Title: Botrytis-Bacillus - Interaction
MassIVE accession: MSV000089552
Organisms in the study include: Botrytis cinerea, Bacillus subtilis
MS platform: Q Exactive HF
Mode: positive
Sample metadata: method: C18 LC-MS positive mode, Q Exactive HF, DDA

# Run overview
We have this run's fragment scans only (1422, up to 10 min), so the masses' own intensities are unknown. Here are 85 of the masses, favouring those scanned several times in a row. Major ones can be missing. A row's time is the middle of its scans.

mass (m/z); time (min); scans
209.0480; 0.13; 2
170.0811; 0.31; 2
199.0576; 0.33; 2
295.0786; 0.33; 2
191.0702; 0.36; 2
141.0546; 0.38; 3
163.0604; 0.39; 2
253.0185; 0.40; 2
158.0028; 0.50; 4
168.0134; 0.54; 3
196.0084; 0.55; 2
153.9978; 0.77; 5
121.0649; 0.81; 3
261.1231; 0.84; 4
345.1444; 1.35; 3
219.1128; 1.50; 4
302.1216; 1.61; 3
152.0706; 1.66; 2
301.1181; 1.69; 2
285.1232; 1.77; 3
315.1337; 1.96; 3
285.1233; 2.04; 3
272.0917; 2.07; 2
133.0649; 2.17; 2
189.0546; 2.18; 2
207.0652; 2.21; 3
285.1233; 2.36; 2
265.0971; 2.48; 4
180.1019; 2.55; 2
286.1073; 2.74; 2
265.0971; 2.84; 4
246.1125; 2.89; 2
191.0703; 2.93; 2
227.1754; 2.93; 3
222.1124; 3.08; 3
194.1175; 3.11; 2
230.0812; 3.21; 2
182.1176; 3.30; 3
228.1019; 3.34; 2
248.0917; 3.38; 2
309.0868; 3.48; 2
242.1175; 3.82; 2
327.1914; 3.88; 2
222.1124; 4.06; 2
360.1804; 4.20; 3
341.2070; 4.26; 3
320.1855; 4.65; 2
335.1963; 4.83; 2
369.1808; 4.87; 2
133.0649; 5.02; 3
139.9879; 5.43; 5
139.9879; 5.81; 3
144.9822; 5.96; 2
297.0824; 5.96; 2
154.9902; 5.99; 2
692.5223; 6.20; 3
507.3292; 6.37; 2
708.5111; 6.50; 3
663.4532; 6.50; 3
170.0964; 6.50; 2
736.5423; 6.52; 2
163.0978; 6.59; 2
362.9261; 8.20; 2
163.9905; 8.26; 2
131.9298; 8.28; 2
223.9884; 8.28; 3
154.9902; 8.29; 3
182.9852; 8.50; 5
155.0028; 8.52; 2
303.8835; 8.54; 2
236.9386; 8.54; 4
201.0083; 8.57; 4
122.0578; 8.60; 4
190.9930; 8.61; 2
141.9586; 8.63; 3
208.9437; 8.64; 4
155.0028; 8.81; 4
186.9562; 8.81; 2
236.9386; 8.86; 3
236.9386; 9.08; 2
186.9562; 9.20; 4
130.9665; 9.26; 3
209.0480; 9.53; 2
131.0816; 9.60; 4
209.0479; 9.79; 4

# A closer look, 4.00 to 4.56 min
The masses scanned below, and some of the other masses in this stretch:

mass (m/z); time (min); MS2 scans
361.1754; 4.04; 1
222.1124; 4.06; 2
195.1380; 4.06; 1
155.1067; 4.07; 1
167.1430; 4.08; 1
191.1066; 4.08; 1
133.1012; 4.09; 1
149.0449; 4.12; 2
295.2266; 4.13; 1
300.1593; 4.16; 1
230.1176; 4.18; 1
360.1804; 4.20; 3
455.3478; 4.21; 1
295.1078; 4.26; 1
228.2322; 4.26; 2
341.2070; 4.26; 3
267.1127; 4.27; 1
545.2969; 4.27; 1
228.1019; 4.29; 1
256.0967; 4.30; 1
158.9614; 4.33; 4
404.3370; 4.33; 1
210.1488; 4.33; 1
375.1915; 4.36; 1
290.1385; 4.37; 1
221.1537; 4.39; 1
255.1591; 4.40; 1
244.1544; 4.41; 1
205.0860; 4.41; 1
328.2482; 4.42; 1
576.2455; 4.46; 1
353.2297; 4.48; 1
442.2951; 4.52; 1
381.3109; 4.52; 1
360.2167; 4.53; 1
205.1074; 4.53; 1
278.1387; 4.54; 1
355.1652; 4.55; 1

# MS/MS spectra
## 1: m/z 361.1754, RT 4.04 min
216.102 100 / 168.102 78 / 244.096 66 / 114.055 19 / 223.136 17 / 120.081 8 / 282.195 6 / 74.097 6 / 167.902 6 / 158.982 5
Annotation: By mass alone: 120.081 C8H10N+, 114.055 C5H8NO2+, 74.097 C4H12N+.

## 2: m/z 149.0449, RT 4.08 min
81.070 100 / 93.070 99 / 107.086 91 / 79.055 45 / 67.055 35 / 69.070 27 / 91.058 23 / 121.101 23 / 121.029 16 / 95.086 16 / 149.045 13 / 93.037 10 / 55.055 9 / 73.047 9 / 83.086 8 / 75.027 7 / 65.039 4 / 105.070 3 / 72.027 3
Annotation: By mass alone: 79.055 C6H7+.

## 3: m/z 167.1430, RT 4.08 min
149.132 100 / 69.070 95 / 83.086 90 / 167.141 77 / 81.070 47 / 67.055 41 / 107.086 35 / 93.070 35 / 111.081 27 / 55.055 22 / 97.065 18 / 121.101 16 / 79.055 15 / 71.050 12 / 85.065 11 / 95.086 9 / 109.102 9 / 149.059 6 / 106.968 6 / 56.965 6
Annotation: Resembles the [M+H-2H2O]+ spectrum of 10-Hydroxydecanoic acid (O=C(O)CCCCCCCCCO, m/z 153.1274); the precursor differs by +CH2. 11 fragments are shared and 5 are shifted. That gives C11H19O+. Likely change: one more CH2 (methylated form or homolog). The scaffold is a hypothesis.
Peak formulas, by exact mass:
- m/z 55.055 C4H7+
- m/z 67.055 C5H7+
- m/z 69.070 C5H9+ (loss of C6H10O)
- m/z 71.050 C4H7O+ (loss of C7H12)
- m/z 79.055 C6H7+ (loss of C5H12O)
- m/z 81.070 C6H9+ (loss of C5H10O)
- m/z 83.086 C6H11+ (loss of C5H8O)
- m/z 85.065 C5H9O+ (loss of C6H10)
- m/z 93.070 C7H9+ (loss of C4H10O)
- m/z 95.086 C7H11+ (loss of C4H8O)
- m/z 97.065 C6H9O+ (loss of C5H10)
- m/z 107.086 C8H11+ (loss of C3H8O)
- m/z 109.102 C8H13+ (loss of C3H6O)
- m/z 111.081 C7H11O+ (loss of C4H8)
- m/z 121.101 C9H13+ (loss of C2H6O)
- m/z 149.132 C11H17+ (loss of H2O)

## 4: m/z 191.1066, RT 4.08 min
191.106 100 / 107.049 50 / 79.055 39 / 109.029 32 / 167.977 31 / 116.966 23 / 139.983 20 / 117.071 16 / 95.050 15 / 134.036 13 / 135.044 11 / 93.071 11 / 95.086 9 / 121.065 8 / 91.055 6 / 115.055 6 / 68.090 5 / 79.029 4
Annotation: The ion is C12H15O2+.
Peak formulas, by exact mass:
- m/z 79.055 C6H7+
- m/z 91.055 C7H7+
- m/z 93.071 C7H9+ (loss of C5H6O2)
- m/z 95.050 C6H7O+ (loss of C6H8O)
- m/z 95.086 C7H11+ (loss of C5H4O2)
- m/z 107.049 C7H7O+ (loss of C5H8O)
- m/z 109.029 C6H5O2+ (loss of C6H10)
- m/z 117.071 C9H9+ (loss of C3H6O2)
- m/z 121.065 C8H9O+ (loss of C4H6O)
- m/z 134.036 C8H6O2+•
- m/z 135.044 C8H7O2+ (loss of C4H8)
- m/z 191.106 C12H15O2+ precursor

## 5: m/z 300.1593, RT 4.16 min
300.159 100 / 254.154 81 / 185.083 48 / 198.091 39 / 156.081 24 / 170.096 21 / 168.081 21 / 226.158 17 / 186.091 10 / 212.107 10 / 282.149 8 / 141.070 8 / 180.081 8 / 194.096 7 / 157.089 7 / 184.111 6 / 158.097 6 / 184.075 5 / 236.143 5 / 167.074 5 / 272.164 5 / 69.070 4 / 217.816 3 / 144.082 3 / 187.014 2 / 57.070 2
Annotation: The ion is C18H22NO3+. Class: Carboxylic acids and derivatives.
Peak formulas, by exact mass:
- m/z 69.070 C5H9+
- m/z 141.070 C11H9+
- m/z 156.081 C11H10N+
- m/z 158.097 C11H12N+
- m/z 168.081 C12H10N+
- m/z 170.096 C12H12N+
- m/z 180.081 C13H10N+
- m/z 184.075 C12H10NO+
- m/z 185.083 C12H11NO+•
- m/z 186.091 C12H12NO+
- m/z 194.096 C14H12N+
- m/z 198.091 C13H12NO+
- m/z 212.107 C14H14NO+ (loss of C4H8O2)
- m/z 254.154 C17H20NO+ (loss of CH2O2)
- m/z 272.164 C17H22NO2+ (loss of CO)
- m/z 282.149 C18H20NO2+ (loss of H2O)
- m/z 300.159 C18H22NO3+ precursor

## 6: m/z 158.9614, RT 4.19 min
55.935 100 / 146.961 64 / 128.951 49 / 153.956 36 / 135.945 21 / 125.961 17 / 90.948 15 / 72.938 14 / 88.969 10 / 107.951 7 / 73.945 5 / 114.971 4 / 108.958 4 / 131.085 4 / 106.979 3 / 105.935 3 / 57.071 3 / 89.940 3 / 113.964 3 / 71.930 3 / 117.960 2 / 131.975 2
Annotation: Reads as salt cluster ion.

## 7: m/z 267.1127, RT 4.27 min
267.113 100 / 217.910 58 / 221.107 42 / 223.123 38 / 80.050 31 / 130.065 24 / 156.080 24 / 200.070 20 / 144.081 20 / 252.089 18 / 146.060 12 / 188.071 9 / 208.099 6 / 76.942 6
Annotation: C16H15N2O2+; most likely C16H14N2O2 as [M+H]+. No structure assigned.
Ranked candidates for C16H14N2O2 [M+H]+:
- O=C(O)C1Cc2c([nH]c3ccccc23)C2C=CC=CN12 (in silico) 0.13
- none of these 0.87
Peak formulas, by exact mass:
- m/z 80.050 C5H6N+
- m/z 130.065 C9H8N+
- m/z 144.081 C10H10N+
- m/z 146.060 C9H8NO+
- m/z 156.080 C11H10N+
- m/z 188.071 C11H10NO2+ (loss of C5H5N)
- m/z 208.099 C14H12N2+•
- m/z 221.107 C15H13N2+ (loss of CH2O2)
- m/z 223.123 C15H15N2+ (loss of CO2)
- m/z 252.089 C15H12N2O2+•
- m/z 267.113 C16H15N2O2+ precursor

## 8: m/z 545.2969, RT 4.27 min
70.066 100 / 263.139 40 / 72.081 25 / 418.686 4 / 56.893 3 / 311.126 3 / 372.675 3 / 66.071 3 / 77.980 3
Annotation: C28H41N4O7+; most likely C28H40N4O7 as [M+H]+. No structure assigned.
Peak formulas, by exact mass:
- m/z 70.066 C4H8N+
- m/z 72.081 C4H10N+
- m/z 263.139 C14H19N2O3+

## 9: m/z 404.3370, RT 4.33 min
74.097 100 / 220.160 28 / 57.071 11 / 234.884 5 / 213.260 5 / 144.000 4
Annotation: Ion formula probably C22H46NO5+.
Peak formulas, by exact mass:
- m/z 57.071 C4H9+
- m/z 74.097 C4H12N+

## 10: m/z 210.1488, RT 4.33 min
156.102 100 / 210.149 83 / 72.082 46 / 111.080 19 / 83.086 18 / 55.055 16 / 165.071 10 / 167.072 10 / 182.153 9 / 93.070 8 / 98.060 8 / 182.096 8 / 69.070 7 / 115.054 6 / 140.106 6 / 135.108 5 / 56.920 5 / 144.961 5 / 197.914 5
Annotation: The ion is C12H20NO2+.
Peak formulas, by exact mass:
- m/z 55.055 C4H7+
- m/z 69.070 C5H9+
- m/z 72.082 C4H10N+
- m/z 83.086 C6H11+
- m/z 93.070 C7H9+
- m/z 98.060 C5H8NO+
- m/z 111.080 C7H11O+ (loss of C5H9NO)
- m/z 115.054 C9H7+
- m/z 140.106 C8H14NO+ (loss of C4H6O)
- m/z 156.102 C8H14NO2+ (loss of C4H6)
- m/z 182.153 C11H20NO+ (loss of CO)
- m/z 210.149 C12H20NO2+ precursor

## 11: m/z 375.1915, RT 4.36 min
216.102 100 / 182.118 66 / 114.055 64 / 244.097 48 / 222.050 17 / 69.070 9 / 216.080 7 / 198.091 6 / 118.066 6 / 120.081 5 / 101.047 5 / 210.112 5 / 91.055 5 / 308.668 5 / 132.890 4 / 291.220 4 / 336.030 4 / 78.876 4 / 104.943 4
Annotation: C20H27N2O5+; most likely C20H26N2O5 as [M+H]+. No structure assigned. Class: Carboxylic acids and derivatives.
Peak formulas, by exact mass:
- m/z 69.070 C5H9+
- m/z 91.055 C7H7+
- m/z 114.055 C5H8NO2+
- m/z 118.066 C8H8N+
- m/z 120.081 C8H10N+
- m/z 182.118 C10H16NO2+
- m/z 198.091 C13H12NO+
- m/z 210.112 C11H16NO3+
- m/z 216.102 C13H14NO2+
- m/z 244.097 C14H14NO3+

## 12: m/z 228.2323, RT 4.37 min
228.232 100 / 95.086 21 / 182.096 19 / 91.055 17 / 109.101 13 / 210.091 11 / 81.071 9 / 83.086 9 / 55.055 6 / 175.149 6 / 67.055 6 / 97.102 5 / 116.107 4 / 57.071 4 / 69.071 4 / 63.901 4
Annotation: C14H30NO+; most likely C14H29NO as [M+H]+. No structure assigned.
Peak formulas, by exact mass:
- m/z 55.055 C4H7+
- m/z 57.071 C4H9+
- m/z 67.055 C5H7+
- m/z 69.071 C5H9+
- m/z 81.071 C6H9+
- m/z 83.086 C6H11+
- m/z 95.086 C7H11+
- m/z 97.102 C7H13+
- m/z 109.101 C8H13+
- m/z 116.107 C6H14NO+
- m/z 228.232 C14H30NO+ precursor

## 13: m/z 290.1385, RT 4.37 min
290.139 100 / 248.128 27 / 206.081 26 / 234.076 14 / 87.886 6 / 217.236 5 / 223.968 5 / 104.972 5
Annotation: C16H20NO4+; most likely C16H19NO4 as [M+H]+. No structure assigned.
Peak formulas, by exact mass:
- m/z 206.081 C11H12NO3+ (loss of C5H8O)
- m/z 248.128 C14H18NO3+ (loss of C2H2O)
- m/z 290.139 C16H20NO4+ precursor

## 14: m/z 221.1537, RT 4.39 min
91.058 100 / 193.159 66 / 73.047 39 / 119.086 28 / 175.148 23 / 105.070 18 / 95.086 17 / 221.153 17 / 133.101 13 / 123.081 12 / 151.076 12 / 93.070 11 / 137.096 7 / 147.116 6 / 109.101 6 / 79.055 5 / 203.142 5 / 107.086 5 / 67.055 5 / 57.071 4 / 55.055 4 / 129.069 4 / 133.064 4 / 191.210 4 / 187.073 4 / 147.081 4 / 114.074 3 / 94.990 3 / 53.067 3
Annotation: The ion is C14H21O2+.
Peak formulas, by exact mass:
- m/z 55.055 C4H7+
- m/z 57.071 C4H9+
- m/z 67.055 C5H7+
- m/z 79.055 C6H7+
- m/z 93.070 C7H9+
- m/z 95.086 C7H11+
- m/z 105.070 C8H9+
- m/z 107.086 C8H11+
- m/z 109.101 C8H13+
- m/z 119.086 C9H11+
- m/z 123.081 C8H11O+ (loss of C6H10O)
- m/z 133.101 C10H13+ (loss of C4H8O2)
- m/z 137.096 C9H13O+ (loss of C5H8O)
- m/z 147.116 C11H15+ (loss of C3H6O2)
- m/z 151.076 C9H11O2+ (loss of C5H10)
- m/z 175.148 C13H19+ (loss of CH2O2)
- m/z 193.159 C13H21O+ (loss of CO)
- m/z 221.153 C14H21O2+ precursor

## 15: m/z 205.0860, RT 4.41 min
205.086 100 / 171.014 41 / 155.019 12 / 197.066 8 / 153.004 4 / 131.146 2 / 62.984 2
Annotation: Ion formula probably C12H13O3+. Another ion of the same compound would help confirm this.

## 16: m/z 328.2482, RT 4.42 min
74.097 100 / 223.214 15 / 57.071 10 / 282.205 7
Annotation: The ion is C18H34NO4+.
Peak formulas, by exact mass:
- m/z 57.071 C4H9+
- m/z 74.097 C4H12N+

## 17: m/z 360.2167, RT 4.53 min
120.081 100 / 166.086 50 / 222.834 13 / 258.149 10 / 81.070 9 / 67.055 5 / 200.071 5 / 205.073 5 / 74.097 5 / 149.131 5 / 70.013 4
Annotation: The ion is C21H30NO4+. Class: Carboxylic acids and derivatives.
Peak formulas, by exact mass:
- m/z 67.055 C5H7+
- m/z 74.097 C4H12N+
- m/z 81.070 C6H9+
- m/z 120.081 C8H10N+
- m/z 166.086 C9H12NO2+
- m/z 200.071 C12H10NO2+
- m/z 258.149 C16H20NO2+

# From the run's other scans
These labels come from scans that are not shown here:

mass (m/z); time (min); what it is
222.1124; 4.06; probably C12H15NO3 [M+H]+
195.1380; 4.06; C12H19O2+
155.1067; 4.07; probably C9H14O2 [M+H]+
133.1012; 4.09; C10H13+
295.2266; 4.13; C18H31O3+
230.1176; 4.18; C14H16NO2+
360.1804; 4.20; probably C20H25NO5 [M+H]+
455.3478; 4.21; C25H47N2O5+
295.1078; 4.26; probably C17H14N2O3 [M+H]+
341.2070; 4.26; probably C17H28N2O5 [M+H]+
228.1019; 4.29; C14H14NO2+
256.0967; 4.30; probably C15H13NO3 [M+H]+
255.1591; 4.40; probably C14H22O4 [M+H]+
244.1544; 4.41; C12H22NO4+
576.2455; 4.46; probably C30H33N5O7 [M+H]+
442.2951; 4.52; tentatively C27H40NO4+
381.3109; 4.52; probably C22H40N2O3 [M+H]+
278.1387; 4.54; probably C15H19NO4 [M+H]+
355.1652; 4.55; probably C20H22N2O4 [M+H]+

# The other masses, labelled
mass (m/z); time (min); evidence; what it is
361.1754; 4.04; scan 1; no label
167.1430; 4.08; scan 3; C11H19O+
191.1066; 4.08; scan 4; C12H15O2+
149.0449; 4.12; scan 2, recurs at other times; no label (perhaps background, or a peak's tail)
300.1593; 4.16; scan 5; C18H22NO3+
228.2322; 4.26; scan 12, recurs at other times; probably C14H29NO [M+H]+ (perhaps background, or a peak's tail)
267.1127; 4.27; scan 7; probably C16H14N2O2 [M+H]+
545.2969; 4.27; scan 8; probably C28H40N4O7 [M+H]+
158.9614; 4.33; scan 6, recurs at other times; probably a salt cluster ion (perhaps background, or a peak's tail)
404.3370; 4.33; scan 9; tentatively C22H46NO5+
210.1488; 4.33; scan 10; C12H20NO2+
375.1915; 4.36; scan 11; probably C20H26N2O5 [M+H]+
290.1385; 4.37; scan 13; probably C16H19NO4 [M+H]+
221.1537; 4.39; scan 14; C14H21O2+
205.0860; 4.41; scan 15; tentatively C12H13O3+
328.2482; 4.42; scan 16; C18H34NO4+
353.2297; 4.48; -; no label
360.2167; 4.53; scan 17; C21H30NO4+
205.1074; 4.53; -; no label